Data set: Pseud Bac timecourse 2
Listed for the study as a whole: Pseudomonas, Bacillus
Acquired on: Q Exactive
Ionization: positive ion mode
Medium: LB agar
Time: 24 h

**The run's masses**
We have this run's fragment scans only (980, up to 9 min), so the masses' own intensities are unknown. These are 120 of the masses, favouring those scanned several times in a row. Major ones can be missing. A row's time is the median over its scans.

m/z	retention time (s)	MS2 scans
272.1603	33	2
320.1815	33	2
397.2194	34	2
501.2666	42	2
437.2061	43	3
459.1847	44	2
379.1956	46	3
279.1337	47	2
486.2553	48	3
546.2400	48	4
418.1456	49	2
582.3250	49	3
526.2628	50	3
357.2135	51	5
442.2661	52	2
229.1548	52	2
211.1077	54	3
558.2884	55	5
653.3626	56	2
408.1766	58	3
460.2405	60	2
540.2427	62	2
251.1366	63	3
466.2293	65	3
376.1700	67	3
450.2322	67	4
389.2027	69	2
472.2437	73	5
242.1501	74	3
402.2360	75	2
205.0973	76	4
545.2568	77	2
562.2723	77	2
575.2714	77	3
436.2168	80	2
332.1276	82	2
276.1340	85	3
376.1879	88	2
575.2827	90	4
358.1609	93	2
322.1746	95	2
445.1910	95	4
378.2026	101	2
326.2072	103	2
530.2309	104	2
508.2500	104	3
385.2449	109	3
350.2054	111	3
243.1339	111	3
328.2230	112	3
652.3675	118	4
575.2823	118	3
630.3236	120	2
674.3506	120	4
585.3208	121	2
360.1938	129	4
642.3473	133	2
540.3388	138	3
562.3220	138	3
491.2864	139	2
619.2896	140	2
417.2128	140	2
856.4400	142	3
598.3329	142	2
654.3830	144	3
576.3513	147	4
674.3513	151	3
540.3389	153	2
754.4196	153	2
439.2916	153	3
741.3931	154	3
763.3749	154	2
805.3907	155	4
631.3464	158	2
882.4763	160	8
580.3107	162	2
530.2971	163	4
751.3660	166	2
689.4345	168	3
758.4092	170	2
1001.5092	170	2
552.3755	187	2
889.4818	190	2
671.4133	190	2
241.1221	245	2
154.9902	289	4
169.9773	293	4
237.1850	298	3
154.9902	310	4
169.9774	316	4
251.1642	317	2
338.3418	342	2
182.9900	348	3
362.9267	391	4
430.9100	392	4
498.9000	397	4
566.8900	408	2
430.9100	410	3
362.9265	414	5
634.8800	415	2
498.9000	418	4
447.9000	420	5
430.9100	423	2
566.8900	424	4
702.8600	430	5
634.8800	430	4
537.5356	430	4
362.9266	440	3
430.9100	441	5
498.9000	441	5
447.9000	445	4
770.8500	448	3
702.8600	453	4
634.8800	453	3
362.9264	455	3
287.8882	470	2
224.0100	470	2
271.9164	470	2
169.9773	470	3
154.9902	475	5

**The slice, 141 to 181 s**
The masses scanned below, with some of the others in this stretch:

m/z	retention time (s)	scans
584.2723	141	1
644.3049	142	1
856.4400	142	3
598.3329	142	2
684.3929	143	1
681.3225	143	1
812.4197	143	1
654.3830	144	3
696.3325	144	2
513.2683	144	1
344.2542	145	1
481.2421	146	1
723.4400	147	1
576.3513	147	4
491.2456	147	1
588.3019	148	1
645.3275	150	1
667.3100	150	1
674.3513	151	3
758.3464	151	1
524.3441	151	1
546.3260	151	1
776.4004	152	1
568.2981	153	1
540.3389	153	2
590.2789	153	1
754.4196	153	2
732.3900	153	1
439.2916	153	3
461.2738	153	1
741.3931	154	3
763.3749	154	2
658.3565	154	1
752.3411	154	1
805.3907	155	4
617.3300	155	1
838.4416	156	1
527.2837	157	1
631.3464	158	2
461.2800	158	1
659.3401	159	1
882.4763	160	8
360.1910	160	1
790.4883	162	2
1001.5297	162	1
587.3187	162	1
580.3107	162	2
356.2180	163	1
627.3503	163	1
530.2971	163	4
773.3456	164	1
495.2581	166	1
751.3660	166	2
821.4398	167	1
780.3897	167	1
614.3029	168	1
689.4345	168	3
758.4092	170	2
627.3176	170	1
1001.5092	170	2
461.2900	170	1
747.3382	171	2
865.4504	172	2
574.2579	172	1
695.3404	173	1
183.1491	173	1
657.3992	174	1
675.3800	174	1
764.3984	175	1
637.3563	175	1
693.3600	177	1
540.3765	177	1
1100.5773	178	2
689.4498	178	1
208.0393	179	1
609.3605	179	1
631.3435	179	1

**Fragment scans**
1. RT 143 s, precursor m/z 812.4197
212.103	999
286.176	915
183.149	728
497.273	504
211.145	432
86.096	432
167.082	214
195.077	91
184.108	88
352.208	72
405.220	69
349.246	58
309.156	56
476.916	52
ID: The ion is C35H58N9O13+.
Peak assignments: 349.246: C16H29N8O+ | 286.176: C13H24N3O4+ | 212.103: C9H14N3O3+ | 211.145: C11H19N2O2+ | 195.077: C9H11N2O3+ | 184.108: C8H14N3O2+ | 183.149: C10H19N2O+ | 167.082: C8H11N2O2+ | 86.096: C5H12N+

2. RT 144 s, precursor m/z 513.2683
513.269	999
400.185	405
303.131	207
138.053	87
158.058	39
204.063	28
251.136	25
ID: C25H38N4NaO6+; most likely C25H38N4O6 as [M+Na]+. No structure assigned. Class: Carboxylic acids and derivatives.
Peak assignments: 513.269: C25H38N4NaO6+ (precursor) | 400.185: C19H27N3NaO5+ | 251.136: C11H20N2NaO3+ | 204.063: C9H11NNaO3+ | 158.058: C8H9NNaO+ | 138.053: C5H9NNaO2+
Structure candidates for C25H38N4O6 [M+Na]+, most likely first: tyrosyl-l-valyl-l-prolyl-l-leucine, CC(C)CC(NC(=O)C1CCCN1C(=O)C(NC(=O)C(N)Cc1ccc(O)cc1)C(C)C)C(=O)O, p=0.20 | CCC(C)C(NC(=O)C1CCCN1C(=O)C(NC(=O)C(N)Cc1ccc(O)cc1)C(C)C)C(=O)O (in silico), p=0.03 | something else, p=0.77

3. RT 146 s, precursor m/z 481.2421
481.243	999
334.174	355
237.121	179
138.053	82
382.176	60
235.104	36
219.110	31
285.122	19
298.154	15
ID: C24H34N4NaO5+; most likely C24H34N4O5 as [M+Na]+. No structure assigned. Class: Polypeptides.
Peak assignments: 481.243: C24H34N4NaO5+ (precursor) | 382.176: C21H24N3O4+ | 334.174: C15H25N3NaO4+ | 298.154: C15H21N3NaO2+ | 285.122: C14H18N2NaO3+ | 237.121: C10H18N2NaO3+ | 235.104: C7H15N4O5+ | 219.110: C10H16N2NaO2+ | 138.053: C5H9NNaO2+
Structure candidates for C24H34N4O5 [M+Na]+, most likely first: CC(C)C(N)C(=O)N1CCCC1C(=O)N1CCCC1C(=O)NC(Cc1ccccc1)C(=O)O (in silico), p=0.22 | something else, p=0.78

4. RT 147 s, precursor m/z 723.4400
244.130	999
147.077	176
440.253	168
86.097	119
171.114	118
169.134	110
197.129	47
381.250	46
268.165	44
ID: C34H59N8O9+; most likely C34H58N8O9 as [M+H]+. No structure assigned.
Peak assignments: 268.165: C13H22N3O3+ | 197.129: C10H17N2O2+ | 169.134: C9H17N2O+ | 147.077: C5H11N2O3+ | 86.097: C5H12N+

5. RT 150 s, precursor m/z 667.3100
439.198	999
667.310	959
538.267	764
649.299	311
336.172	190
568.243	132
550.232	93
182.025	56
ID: C28H48N6NaO9S+; most likely C28H48N6O9S as [M+Na]+. No structure assigned.
Peak assignments: 667.310: C28H48N6NaO9S+ (precursor) | 649.299: C28H46N6NaO8S+ loss of H2O | 538.267: C23H41N5NaO6S+ | 182.025: C6H9NNaO2S+

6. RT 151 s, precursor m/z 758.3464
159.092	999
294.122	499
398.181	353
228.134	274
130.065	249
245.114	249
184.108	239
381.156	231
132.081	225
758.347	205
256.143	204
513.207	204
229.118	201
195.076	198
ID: C34H48N9O11+; most likely C34H47N9O11 as [M+H]+. No structure assigned.
Peak assignments: 758.347: C34H48N9O11+ (precursor) | 256.143: C13H16N6+• | 229.118: C10H17N2O4+ | 228.134: C10H18N3O3+ | 195.076: C9H11N2O3+ | 184.108: C8H14N3O2+ | 159.092: C10H11N2+ | 132.081: C9H10N+ | 130.065: C9H8N+

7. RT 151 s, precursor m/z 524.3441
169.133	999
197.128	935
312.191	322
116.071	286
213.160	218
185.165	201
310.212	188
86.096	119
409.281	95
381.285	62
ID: C26H46N5O6+; most likely C26H45N5O6 as [M+H]+. No structure assigned. Class: Polypeptides.
Peak assignments: 409.281: C21H37N4O4+ | 381.285: C20H37N4O3+ | 312.191: C15H26N3O4+ | 310.212: C16H28N3O3+ | 213.160: C11H21N2O2+ | 197.128: C10H17N2O2+ | 185.165: C10H21N2O+ | 169.133: C9H17N2O+ | 116.071: C5H10NO2+ | 86.096: C5H12N+
Structure candidates for C26H45N5O6 [M+H]+, most likely first: CC(C)CC(NC(=O)C(N)C(C)C)C(=O)N1CCCC1C(=O)NC(C(=O)N1CCCC1C(=O)O)C(C)C, p=0.45 | CCC(C)C(NC(=O)C(N)C(C)C)C(=O)N1CCCC1C(=O)NC(C(=O)N1CCCC1C(=O)O)C(C)C (in silico), p=0.05 | something else, p=0.50

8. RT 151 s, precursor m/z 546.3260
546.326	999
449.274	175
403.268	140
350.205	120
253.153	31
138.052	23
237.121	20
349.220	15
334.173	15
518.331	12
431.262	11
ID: Elutes with scan 7, and the two masses fit one molecule, C26H45N5O6, as [M+H]+ there and [M+Na]+ here. The ion is then C26H45N5NaO6+.
Peak assignments: 546.326: C26H45N5NaO6+ (precursor) | 518.331: C25H45N5NaO5+ loss of CO | 449.274: C21H38N4NaO5+ loss of C5H7NO | 431.262: C21H36N4NaO4+ | 403.268: C20H36N4NaO3+ | 349.220: C16H30N4NaO3+ | 253.153: C11H22N2NaO3+ | 237.121: C10H18N2NaO3+ | 138.052: C5H9NNaO2+
Structure candidates for C26H45N5O6 [M+Na]+, most likely first: CCC(C)C(N)C(=O)NC(C(=O)N1CCCC1C(=O)NC(C(=O)N1CCCC1C(=O)O)C(C)C)C(C)C (in silico), p=0.13 | CC(C)CC(NC(=O)C(N)C(C)C)C(=O)N1CCCC1C(=O)NC(C(=O)N1CCCC1C(=O)O)C(C)C, p=0.09 | CC(C)CC(N)C(=O)NC(C(=O)N1CCCC1C(=O)NC(C(=O)N1CCCC1C(=O)O)C(C)C)C(C)C (in silico), p=0.05 | something else, p=0.73

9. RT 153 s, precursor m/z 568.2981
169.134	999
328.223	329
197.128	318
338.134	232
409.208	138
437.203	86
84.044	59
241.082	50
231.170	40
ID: C26H42N5O9+; most likely C26H41N5O9 as [M+H]+. No structure assigned. Class: Polypeptides.
Peak assignments: 437.203: C20H29N4O7+ | 409.208: C19H29N4O6+ | 338.134: C15H20N3O6+ | 328.223: C16H30N3O4+ | 241.082: C10H13N2O5+ | 231.170: C11H23N2O3+ | 197.128: C10H17N2O2+ | 169.134: C9H17N2O+ | 84.044: C4H6NO+
Structure candidates for C26H41N5O9 [M+H]+, most likely first: CC(C)CC(NC(=O)C(NC(=O)C1CCCN1C(=O)C(CCC(=O)O)NC(=O)C1CCC(=O)N1)C(C)C)C(=O)O (in silico), p=0.08 | CCC(C)C(NC(=O)C(NC(=O)C1CCCN1C(=O)C(CCC(=O)O)NC(=O)C1CCC(=O)N1)C(C)C)C(=O)O (in silico), p=0.03 | something else, p=0.89

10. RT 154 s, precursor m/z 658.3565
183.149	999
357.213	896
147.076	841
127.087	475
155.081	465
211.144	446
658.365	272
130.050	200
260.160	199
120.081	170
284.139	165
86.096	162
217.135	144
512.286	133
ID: C32H48N7O8+; most likely C32H47N7O8 as [M+H]+. No structure assigned. Class: Polypeptides.
Peak assignments: 512.286: C27H38N5O5+ | 357.213: C16H29N4O5+ | 284.139: C16H18N3O2+ | 260.160: C11H22N3O4+ | 211.144: C11H19N2O2+ | 183.149: C10H19N2O+ | 155.081: C7H11N2O2+ | 147.076: C5H11N2O3+ | 130.050: C5H8NO3+ | 127.087: C6H11N2O+ | 120.081: C8H10N+ | 86.096: C5H12N+

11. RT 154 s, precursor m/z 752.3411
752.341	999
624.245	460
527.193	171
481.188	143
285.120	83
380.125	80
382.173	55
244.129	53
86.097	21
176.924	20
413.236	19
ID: C35H51N7NaO8S+; most likely C35H51N7O8S as [M+Na]+. No structure assigned. Class: Polypeptides.
Peak assignments: 752.341: C35H51N7NaO8S+ (precursor) | 624.245: C29H39N5NaO7S+ | 86.097: C5H12N+
Structure candidates for C35H51N7O8S [M+Na]+, most likely first: CSCCC(NC(=O)C1CCC(=O)N1)C(=O)N1CCCC1C(=O)NC(Cc1ccccc1)C(=O)N1CCCC1C(=O)NC(CCCCN)C(=O)O (in silico), p=0.19 | something else, p=0.81

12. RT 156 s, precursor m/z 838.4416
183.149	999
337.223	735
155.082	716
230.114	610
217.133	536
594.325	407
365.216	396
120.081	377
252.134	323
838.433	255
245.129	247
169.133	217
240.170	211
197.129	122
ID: C41H60N9O10+; most likely C41H59N9O10 as [M+H]+. No structure assigned. Class: Peptidomimetics.
Peak assignments: 252.134: C12H18N3O3+ | 245.129: C14H17N2O2+ | 240.170: C12H22N3O2+ | 230.114: C9H16N3O4+ | 217.133: C13H17N2O+ | 197.129: C10H17N2O2+ | 183.149: C10H19N2O+ | 169.133: C9H17N2O+ | 155.082: C7H11N2O2+ | 120.081: C8H10N+
Structure candidates for C41H59N9O10 [M+H]+, most likely first: CCC(C)C(NC(=O)C1CCCN1C(=O)CNC(=O)C1CCCN1C(=O)C(Cc1ccccc1)NC(=O)C1CCCN1)C(=O)N1CCCC1C(=O)NC(CC(N)=O)C(=O)O, p=0.45 | CC(C)CC(NC(=O)C1CCCN1C(=O)CNC(=O)C1CCCN1C(=O)C(Cc1ccccc1)NC(=O)C1CCCN1)C(=O)N1CCCC1C(=O)NC(CC(N)=O)C(=O)O (in silico), p=0.04 | something else, p=0.51

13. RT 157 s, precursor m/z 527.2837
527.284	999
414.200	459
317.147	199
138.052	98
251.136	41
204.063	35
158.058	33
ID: C26H40N4NaO6+; most likely C26H40N4O6 as [M+Na]+. No structure assigned.
Peak assignments: 527.284: C26H40N4NaO6+ (precursor) | 414.200: C20H29N3NaO5+ | 317.147: C15H22N2NaO4+ | 204.063: C9H11NNaO3+ | 158.058: C8H9NNaO+ | 138.052: C5H9NNaO2+
Structure candidates for C26H40N4O6 [M+Na]+, most likely first: CCC(C)C(NC(=O)C1CCCN1C(=O)C(NC(=O)C(N)Cc1ccc(O)cc1)C(C)CC)C(=O)O, p=0.12 | CCC(C)C(NC(=O)C1CCCN1C(=O)C(CC(C)C)NC(=O)C(N)Cc1ccc(O)cc1)C(=O)O (in silico), p=0.03 | something else, p=0.85

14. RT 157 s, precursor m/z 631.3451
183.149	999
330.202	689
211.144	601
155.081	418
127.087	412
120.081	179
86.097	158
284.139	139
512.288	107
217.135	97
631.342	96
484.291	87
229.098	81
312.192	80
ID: C31H47N6O8+; most likely C31H46N6O8 as [M+H]+. No structure assigned. Class: Polypeptides.
Peak assignments: 631.342: C31H47N6O8+ (precursor) | 512.288: C27H38N5O5+ | 330.202: C15H28N3O5+ | 312.192: C15H26N3O4+ | 284.139: C16H18N3O2+ | 229.098: C13H13N2O2+ | 217.135: C13H17N2O+ | 211.144: C11H19N2O2+ | 183.149: C10H19N2O+ | 155.081: C7H11N2O2+ | 127.087: C6H11N2O+ | 120.081: C8H10N+ | 86.097: C5H12N+

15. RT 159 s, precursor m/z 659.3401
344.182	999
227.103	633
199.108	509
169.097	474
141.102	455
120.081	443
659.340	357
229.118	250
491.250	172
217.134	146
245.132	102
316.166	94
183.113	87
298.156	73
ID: C32H47N6O9+; most likely C32H46N6O9 as [M+H]+. No structure assigned. Class: Carboxylic acids and derivatives.
Peak assignments: 659.340: C32H47N6O9+ (precursor) | 491.250: C24H35N4O7+ | 344.182: C15H26N3O6+ | 316.166: C17H22N3O3+ | 298.156: C17H20N3O2+ | 245.132: C19H17+ | 229.118: C10H17N2O4+ | 227.103: C10H15N2O4+ | 217.134: C13H17N2O+ | 199.108: C9H15N2O3+ | 183.113: C9H15N2O2+ | 169.097: C8H13N2O2+ | 141.102: C7H13N2O+ | 120.081: C8H10N+
Structure candidates for C32H46N6O9 [M+H]+, most likely first: CC(N)C(=O)N1CCCC1C(=O)NC(Cc1ccccc1)C(=O)N1CCCC1C(=O)NC(CCC(=O)O)C(=O)NC(C(=O)O)C(C)C (in silico), p=0.24 | something else, p=0.76

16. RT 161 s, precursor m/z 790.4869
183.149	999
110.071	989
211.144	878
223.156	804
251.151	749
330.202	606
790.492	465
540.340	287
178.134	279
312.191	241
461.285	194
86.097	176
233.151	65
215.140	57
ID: Small ions: 110.071 C5H8N3+, 86.097 C5H12N+. Often a marker: 110.071 (histidine immonium), 86.097 (leucine or isoleucine immonium); isomers are possible.

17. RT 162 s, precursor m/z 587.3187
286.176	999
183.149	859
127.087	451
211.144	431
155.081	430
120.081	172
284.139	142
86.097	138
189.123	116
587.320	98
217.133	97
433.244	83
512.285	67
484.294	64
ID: C29H43N6O7+; most likely C29H42N6O7 as [M+H]+. No structure assigned. Class: Polypeptides.
Peak assignments: 587.320: C29H43N6O7+ (precursor) | 512.285: C27H38N5O5+ loss of C2H5NO2 | 433.244: C22H33N4O5+ | 286.176: C13H24N3O4+ | 284.139: C16H18N3O2+ | 217.133: C13H17N2O+ | 211.144: C11H19N2O2+ | 189.123: C8H17N2O3+ | 183.149: C10H19N2O+ | 155.081: C7H11N2O2+ | 127.087: C6H11N2O+ | 120.081: C8H10N+ | 86.097: C5H12N+
Structure candidates for C29H42N6O7 [M+H]+, most likely first: CC(C)CC(NC(=O)C1CCCN1C(=O)C(Cc1ccccc1)NC(=O)C1CCCN1C(=O)CN)C(=O)NCC(=O)O (in silico), p=0.13 | CCC(C)C(NC(=O)C1CCCN1C(=O)C(Cc1ccccc1)NC(=O)C1CCCN1C(=O)CN)C(=O)NCC(=O)O (in silico), p=0.06 | something else, p=0.81

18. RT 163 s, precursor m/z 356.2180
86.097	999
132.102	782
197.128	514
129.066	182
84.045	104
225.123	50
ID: The ion is C17H30N3O5+.
Peak assignments: 225.123: C11H17N2O3+ | 197.128: C10H17N2O2+ | 132.102: C6H14NO2+ | 129.066: C5H9N2O2+ | 86.097: C5H12N+ | 84.045: C4H6NO+

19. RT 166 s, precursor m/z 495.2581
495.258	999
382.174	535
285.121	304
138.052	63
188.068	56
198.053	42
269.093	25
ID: C25H36N4NaO5+; most likely C25H36N4O5 as [M+Na]+. No structure assigned. Class: Polypeptides.
Peak assignments: 495.258: C25H36N4NaO5+ (precursor) | 382.174: C19H25N3NaO4+ | 285.121: C14H18N2NaO3+ | 198.053: C10H9NNaO2+ | 188.068: C9H11NNaO2+ | 138.052: C5H9NNaO2+
Structure candidates for C25H36N4O5 [M+Na]+, most likely first: CCC(C)C(NC(=O)C1CCCN1C(=O)C(Cc1ccccc1)NC(=O)C1CCCN1)C(=O)O (in silico), p=0.17 | CC(C)CC(NC(=O)C1CCCN1C(=O)C(Cc1ccccc1)NC(=O)C1CCCN1)C(=O)O (in silico), p=0.05 | something else, p=0.78

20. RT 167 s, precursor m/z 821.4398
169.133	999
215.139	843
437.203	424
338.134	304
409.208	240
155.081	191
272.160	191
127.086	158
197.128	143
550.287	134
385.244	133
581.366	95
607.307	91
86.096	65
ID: C38H61N8O12+; most likely C38H60N8O12 as [M+H]+. No structure assigned.
Peak assignments: 338.134: C15H20N3O6+ | 272.160: C12H22N3O4+ | 215.139: C10H19N2O3+ | 197.128: C10H17N2O2+ | 169.133: C9H17N2O+ | 155.081: C7H11N2O2+ | 127.086: C6H11N2O+ | 86.096: C5H12N+
Structure candidates for C38H60N8O12 [M+H]+, most likely first: CC(C)CC(NC(=O)C(NC(=O)C1CCCN1C(=O)C(CCC(=O)O)NC(=O)C1CCC(=O)N1)C(C)C)C(=O)NCC(=O)N1CCCC1C(=O)NC(C(=O)O)C(C)C (in silico), p=0.20 | something else, p=0.80

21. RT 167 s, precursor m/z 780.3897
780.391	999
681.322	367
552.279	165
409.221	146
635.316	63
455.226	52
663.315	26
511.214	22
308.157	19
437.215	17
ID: C37H55N7NaO10+; most likely C37H55N7O10 as [M+Na]+. No structure assigned. Class: Carboxylic acids and derivatives.
Peak assignments: 780.391: C37H55N7NaO10+ (precursor) | 635.316: C31H44N6NaO7+
Structure candidates for C37H55N7O10 [M+Na]+, most likely first: CC(NC(=O)C(N)C(C)C)C(=O)N1CCCC1C(=O)NC(Cc1ccccc1)C(=O)N1CCCC1C(=O)NC(CCC(=O)O)C(=O)NC(C(=O)O)C(C)C (in silico), p=0.21 | something else, p=0.79

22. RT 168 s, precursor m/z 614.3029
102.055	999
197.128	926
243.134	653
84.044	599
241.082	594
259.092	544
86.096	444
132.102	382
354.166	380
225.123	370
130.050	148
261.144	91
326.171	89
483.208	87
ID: C27H44N5O11+; most likely C27H43N5O11 as [M+H]+. No structure assigned. Class: Polypeptides.
Peak assignments: 483.208: C21H31N4O9+ | 354.166: C16H24N3O6+ | 326.171: C15H24N3O5+ | 261.144: C11H21N2O5+ | 259.092: C10H15N2O6+ | 243.134: C11H19N2O4+ | 241.082: C10H13N2O5+ | 225.123: C11H17N2O3+ | 197.128: C10H17N2O2+ | 132.102: C6H14NO2+ | 130.050: C5H8NO3+ | 102.055: C4H8NO2+ | 86.096: C5H12N+ | 84.044: C4H6NO+
Structure candidates for C27H43N5O11 [M+H]+, most likely first: CC(C)CC(NC(=O)C(CCC(=O)O)NC(=O)C(CCC(=O)O)NC(=O)C(CC(C)C)NC(=O)C1CCC(=O)N1)C(=O)O (in silico), p=0.11 | CCC(C)C(NC(=O)C(CCC(=O)O)NC(=O)C(CCC(=O)O)NC(=O)C(NC(=O)C1CCC(=O)N1)C(C)CC)C(=O)O (in silico), p=0.05 | something else, p=0.84

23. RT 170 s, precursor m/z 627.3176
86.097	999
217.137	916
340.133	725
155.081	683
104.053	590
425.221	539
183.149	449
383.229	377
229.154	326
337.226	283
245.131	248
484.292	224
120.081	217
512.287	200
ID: C28H47N6O8S+; most likely C28H46N6O8S as [M+H]+. No structure assigned. This scan alone may not settle the call.
Peak assignments: 512.287: C27H38N5O5+ | 383.229: C18H31N4O5+ | 337.226: C14H33N4O3S+ | 229.154: C11H21N2O3+ | 217.137: C10H21N2OS+ | 183.149: C10H19N2O+ | 155.081: C7H11N2O2+ | 120.081: C8H10N+ | 104.053: C4H10NS+ | 86.097: C5H12N+

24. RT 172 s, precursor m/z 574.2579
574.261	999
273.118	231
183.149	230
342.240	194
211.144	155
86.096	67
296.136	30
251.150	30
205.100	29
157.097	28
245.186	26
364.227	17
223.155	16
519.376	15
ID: Small ions: 157.097 C7H13N2O2+, 86.096 C5H12N+. Often a marker: 86.096 (leucine or isoleucine immonium); isomers are possible.

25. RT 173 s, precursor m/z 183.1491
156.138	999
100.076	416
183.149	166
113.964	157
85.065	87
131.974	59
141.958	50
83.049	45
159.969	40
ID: C10H19N2O+; most likely C10H18N2O as [M+H]+. No structure assigned.
Peak assignments: 183.149: C10H19N2O+ (precursor) | 156.138: C9H18NO+ loss of HCN | 100.076: C5H10NO+ loss of C5H9N | 85.065: C5H9O+ loss of C5H10N2 | 83.049: C5H7O+

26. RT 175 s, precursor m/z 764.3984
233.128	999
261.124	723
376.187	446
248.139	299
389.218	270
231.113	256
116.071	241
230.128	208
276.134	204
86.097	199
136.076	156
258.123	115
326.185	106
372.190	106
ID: C39H54N7O9+; most likely C39H53N7O9 as [M+H]+. No structure assigned. Class: Polypeptides.
Peak assignments: 326.185: C19H24N3O2+ | 276.134: C14H18N3O3+ | 261.124: C14H17N2O3+ | 258.123: C14H16N3O2+ | 248.139: C13H18N3O2+ | 233.128: C13H17N2O2+ | 231.113: C13H15N2O2+ | 230.128: C13H16N3O+ | 136.076: C8H10NO+ | 116.071: C5H10NO2+ | 86.097: C5H12N+

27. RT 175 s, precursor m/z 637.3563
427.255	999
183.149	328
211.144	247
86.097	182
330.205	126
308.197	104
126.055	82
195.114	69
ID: C30H49N6O9+; most likely C30H48N6O9 as [M+H]+. No structure assigned. Class: Polypeptides.
Peak assignments: 427.255: C20H35N4O6+ | 308.197: C16H26N3O3+ | 211.144: C11H19N2O2+ | 195.114: C10H15N2O2+ | 183.149: C10H19N2O+ | 126.055: C6H8NO2+ | 86.097: C5H12N+
Structure candidates for C30H48N6O9 [M+H]+, most likely first: CCC(C)C(NC(=O)C1CCCN1C(=O)C1CCCN1C(=O)C(NC(=O)C1CCC(=O)N1)C(C)C)C(=O)NC(C(=O)O)C(C)O (in silico), p=0.07 | CC(C)CC(NC(=O)C1CCCN1C(=O)C1CCCN1C(=O)C(NC(=O)C1CCC(=O)N1)C(C)C)C(=O)NC(C(=O)O)C(C)O (in silico), p=0.07 | something else, p=0.86

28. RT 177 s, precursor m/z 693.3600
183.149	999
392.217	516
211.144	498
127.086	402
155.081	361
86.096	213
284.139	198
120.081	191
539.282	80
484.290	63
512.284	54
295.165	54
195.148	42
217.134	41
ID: C36H49N6O8+; most likely C36H48N6O8 as [M+H]+. No structure assigned. Class: Polypeptides.
Peak assignments: 539.282: C24H39N6O8+ | 392.217: C20H30N3O5+ | 295.165: C15H23N2O4+ | 284.139: C16H18N3O2+ | 217.134: C13H17N2O+ | 211.144: C11H19N2O2+ | 183.149: C10H19N2O+ | 155.081: C7H11N2O2+ | 127.086: C6H11N2O+ | 120.081: C8H10N+ | 86.096: C5H12N+

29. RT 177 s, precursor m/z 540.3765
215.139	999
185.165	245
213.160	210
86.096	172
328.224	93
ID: C27H50N5O6+; most likely C27H49N5O6 as [M+H]+. No structure assigned. Class: Polypeptides.
Peak assignments: 328.224: C16H30N3O4+ | 215.139: C10H19N2O3+ | 213.160: C11H21N2O2+ | 185.165: C10H21N2O+ | 86.096: C5H12N+

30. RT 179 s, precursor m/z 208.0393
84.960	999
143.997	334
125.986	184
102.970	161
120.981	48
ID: Probably not a sample metabolite as such: calcium adduct ion, CaC7H10N3O2+.

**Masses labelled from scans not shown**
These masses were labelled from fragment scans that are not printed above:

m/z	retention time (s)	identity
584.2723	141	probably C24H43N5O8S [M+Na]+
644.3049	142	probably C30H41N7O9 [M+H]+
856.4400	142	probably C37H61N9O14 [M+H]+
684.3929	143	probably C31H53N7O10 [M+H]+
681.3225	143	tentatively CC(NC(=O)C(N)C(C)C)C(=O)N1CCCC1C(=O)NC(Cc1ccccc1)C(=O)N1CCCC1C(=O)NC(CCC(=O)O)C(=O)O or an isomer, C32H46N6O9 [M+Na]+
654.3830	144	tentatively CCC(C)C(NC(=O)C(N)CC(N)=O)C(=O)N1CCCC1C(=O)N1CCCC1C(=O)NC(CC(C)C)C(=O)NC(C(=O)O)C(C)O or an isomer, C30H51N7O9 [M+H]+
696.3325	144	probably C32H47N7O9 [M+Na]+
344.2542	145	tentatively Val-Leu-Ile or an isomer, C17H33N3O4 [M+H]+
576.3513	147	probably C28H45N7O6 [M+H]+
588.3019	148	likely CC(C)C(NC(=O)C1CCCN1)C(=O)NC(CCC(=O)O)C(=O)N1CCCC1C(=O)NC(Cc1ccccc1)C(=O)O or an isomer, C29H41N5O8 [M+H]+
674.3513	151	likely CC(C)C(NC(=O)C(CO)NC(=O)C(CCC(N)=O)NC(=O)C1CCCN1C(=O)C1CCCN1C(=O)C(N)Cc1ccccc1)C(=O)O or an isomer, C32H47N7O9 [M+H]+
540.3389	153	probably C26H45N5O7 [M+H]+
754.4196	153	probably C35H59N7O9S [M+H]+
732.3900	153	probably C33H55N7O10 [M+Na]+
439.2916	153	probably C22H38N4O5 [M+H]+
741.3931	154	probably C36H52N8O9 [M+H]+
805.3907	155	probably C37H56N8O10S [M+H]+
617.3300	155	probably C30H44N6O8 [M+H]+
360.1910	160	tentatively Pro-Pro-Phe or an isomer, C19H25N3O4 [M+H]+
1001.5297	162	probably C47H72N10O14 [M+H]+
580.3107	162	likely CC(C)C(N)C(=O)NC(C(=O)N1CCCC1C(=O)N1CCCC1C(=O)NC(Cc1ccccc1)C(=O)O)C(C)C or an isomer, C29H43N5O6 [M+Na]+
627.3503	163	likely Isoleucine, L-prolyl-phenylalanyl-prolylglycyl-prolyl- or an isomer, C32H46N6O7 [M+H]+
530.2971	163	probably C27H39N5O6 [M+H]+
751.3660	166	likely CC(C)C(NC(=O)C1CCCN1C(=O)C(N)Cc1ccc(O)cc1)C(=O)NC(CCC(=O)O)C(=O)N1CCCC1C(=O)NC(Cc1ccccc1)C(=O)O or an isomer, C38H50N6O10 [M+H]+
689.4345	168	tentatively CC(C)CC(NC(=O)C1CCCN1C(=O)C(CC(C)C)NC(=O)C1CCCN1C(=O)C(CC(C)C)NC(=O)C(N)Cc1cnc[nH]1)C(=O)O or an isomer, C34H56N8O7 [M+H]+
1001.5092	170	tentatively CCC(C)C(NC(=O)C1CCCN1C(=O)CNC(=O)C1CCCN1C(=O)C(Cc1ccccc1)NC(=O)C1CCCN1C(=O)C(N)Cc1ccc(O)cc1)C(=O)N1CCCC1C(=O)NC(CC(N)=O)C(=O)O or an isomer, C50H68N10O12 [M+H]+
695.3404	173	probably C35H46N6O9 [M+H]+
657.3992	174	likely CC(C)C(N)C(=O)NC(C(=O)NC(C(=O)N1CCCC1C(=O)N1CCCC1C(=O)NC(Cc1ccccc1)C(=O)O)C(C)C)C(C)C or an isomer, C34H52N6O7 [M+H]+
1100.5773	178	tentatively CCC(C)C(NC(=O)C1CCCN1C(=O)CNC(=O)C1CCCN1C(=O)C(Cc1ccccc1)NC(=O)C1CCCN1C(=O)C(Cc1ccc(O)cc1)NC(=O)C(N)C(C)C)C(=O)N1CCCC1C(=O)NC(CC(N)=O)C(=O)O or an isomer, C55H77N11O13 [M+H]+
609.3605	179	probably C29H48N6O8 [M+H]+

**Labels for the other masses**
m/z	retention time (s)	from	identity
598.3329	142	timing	probably [M+Na]+ of the molecule that gives 576.3513 (C28H45N7O6)
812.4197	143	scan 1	C35H58N9O13+
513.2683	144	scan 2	probably C25H38N4O6 [M+Na]+
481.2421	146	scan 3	probably C24H34N4O5 [M+Na]+
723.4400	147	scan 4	probably C34H58N8O9 [M+H]+
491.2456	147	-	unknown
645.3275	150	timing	probably [M+H]+ of the molecule that gives 667.3100 (C28H48N6O9S)
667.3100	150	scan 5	probably C28H48N6O9S [M+Na]+
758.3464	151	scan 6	probably C34H47N9O11 [M+H]+
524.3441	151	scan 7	probably C26H45N5O6 [M+H]+
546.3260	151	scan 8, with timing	probably [M+Na]+ of the molecule that gives 524.3441 (C26H45N5O6)
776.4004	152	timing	probably [M+Na]+ of the molecule that gives 754.4196 (C35H59N7O9S)
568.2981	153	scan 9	probably C26H41N5O9 [M+H]+
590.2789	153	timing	probably [M+Na]+ of the molecule that gives 568.2981 (C26H41N5O9)
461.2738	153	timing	probably [M+Na]+ of the molecule that gives 439.2916 (C22H38N4O5)
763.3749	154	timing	probably [M+Na]+ of the molecule that gives 741.3931 (C36H52N8O9)
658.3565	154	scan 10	probably C32H47N7O8 [M+H]+
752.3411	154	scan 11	probably C35H51N7O8S [M+Na]+
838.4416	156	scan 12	probably C41H59N9O10 [M+H]+
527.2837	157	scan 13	probably C26H40N4O6 [M+Na]+
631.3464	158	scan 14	probably C31H46N6O8 [M+H]+
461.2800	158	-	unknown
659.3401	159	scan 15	probably C32H46N6O9 [M+H]+
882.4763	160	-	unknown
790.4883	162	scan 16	unknown
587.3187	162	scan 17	probably C29H42N6O7 [M+H]+
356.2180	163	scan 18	C17H30N3O5+
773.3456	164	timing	probably [M+Na]+ of the molecule that gives 751.3660 (C38H50N6O10)
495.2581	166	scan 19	probably C25H36N4O5 [M+Na]+
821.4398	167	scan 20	probably C38H60N8O12 [M+H]+
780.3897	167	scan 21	probably C37H55N7O10 [M+Na]+
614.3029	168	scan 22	probably C27H43N5O11 [M+H]+
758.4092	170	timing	probably [M+H]+ of the molecule that gives 780.3897 (C37H55N7O10)
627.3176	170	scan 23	probably C28H46N6O8S [M+H]+
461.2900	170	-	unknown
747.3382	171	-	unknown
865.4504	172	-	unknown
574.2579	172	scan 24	unknown
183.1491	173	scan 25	probably C10H18N2O [M+H]+
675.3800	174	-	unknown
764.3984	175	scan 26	probably C39H53N7O9 [M+H]+
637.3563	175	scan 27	probably C30H48N6O9 [M+H]+
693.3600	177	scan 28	probably C36H48N6O8 [M+H]+
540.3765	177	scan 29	probably C27H49N5O6 [M+H]+
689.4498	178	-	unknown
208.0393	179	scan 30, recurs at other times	probably a calcium adduct ion (perhaps background, or a peak's tail)
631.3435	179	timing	probably [M+Na]+ of the molecule that gives 609.3605 (C29H48N6O8)

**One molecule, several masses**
- At 147 s, 2 masses probably come from one molecule, C28H45N7O6: 576.3513 [M+H]+ and 598.3329 [M+Na]+.
- At 150 s, 2 masses probably come from one molecule, C28H48N6O9S: 667.3100 [M+Na]+ and 645.3275 [M+H]+.
- At 151 s, 2 masses probably come from one molecule, C26H45N5O6: 524.3441 [M+H]+ and 546.3260 [M+Na]+.
- At 153 s, 2 masses probably come from one molecule, C26H41N5O9: 568.2981 [M+H]+ and 590.2789 [M+Na]+.
- At 153 s, 2 masses probably come from one molecule, C35H59N7O9S: 754.4196 [M+H]+ and 776.4004 [M+Na]+.
- At 153 s, 2 masses probably come from one molecule, C22H38N4O5: 439.2916 [M+H]+ and 461.2738 [M+Na]+.
- At 154 s, 2 masses probably come from one molecule, C36H52N8O9: 741.3931 [M+H]+ and 763.3749 [M+Na]+.
- At 166 s, 2 masses probably come from one molecule, likely CC(C)C(NC(=O)C1CCCN1C(=O)C(N)Cc1ccc(O)cc1)C(=O)NC(CCC(=O)O)C(=O)N1CCCC1C(=O)NC(Cc1ccccc1)C(=O)O or an isomer (C38H50N6O10): 751.3660 [M+H]+ and 773.3456 [M+Na]+.
- At 167 s, 2 masses probably come from one molecule, C37H55N7O10: 780.3897 [M+Na]+ and 758.4092 [M+H]+.
- At 179 s, 2 masses probably come from one molecule, C29H48N6O8: 609.3605 [M+H]+ and 631.3435 [M+Na]+.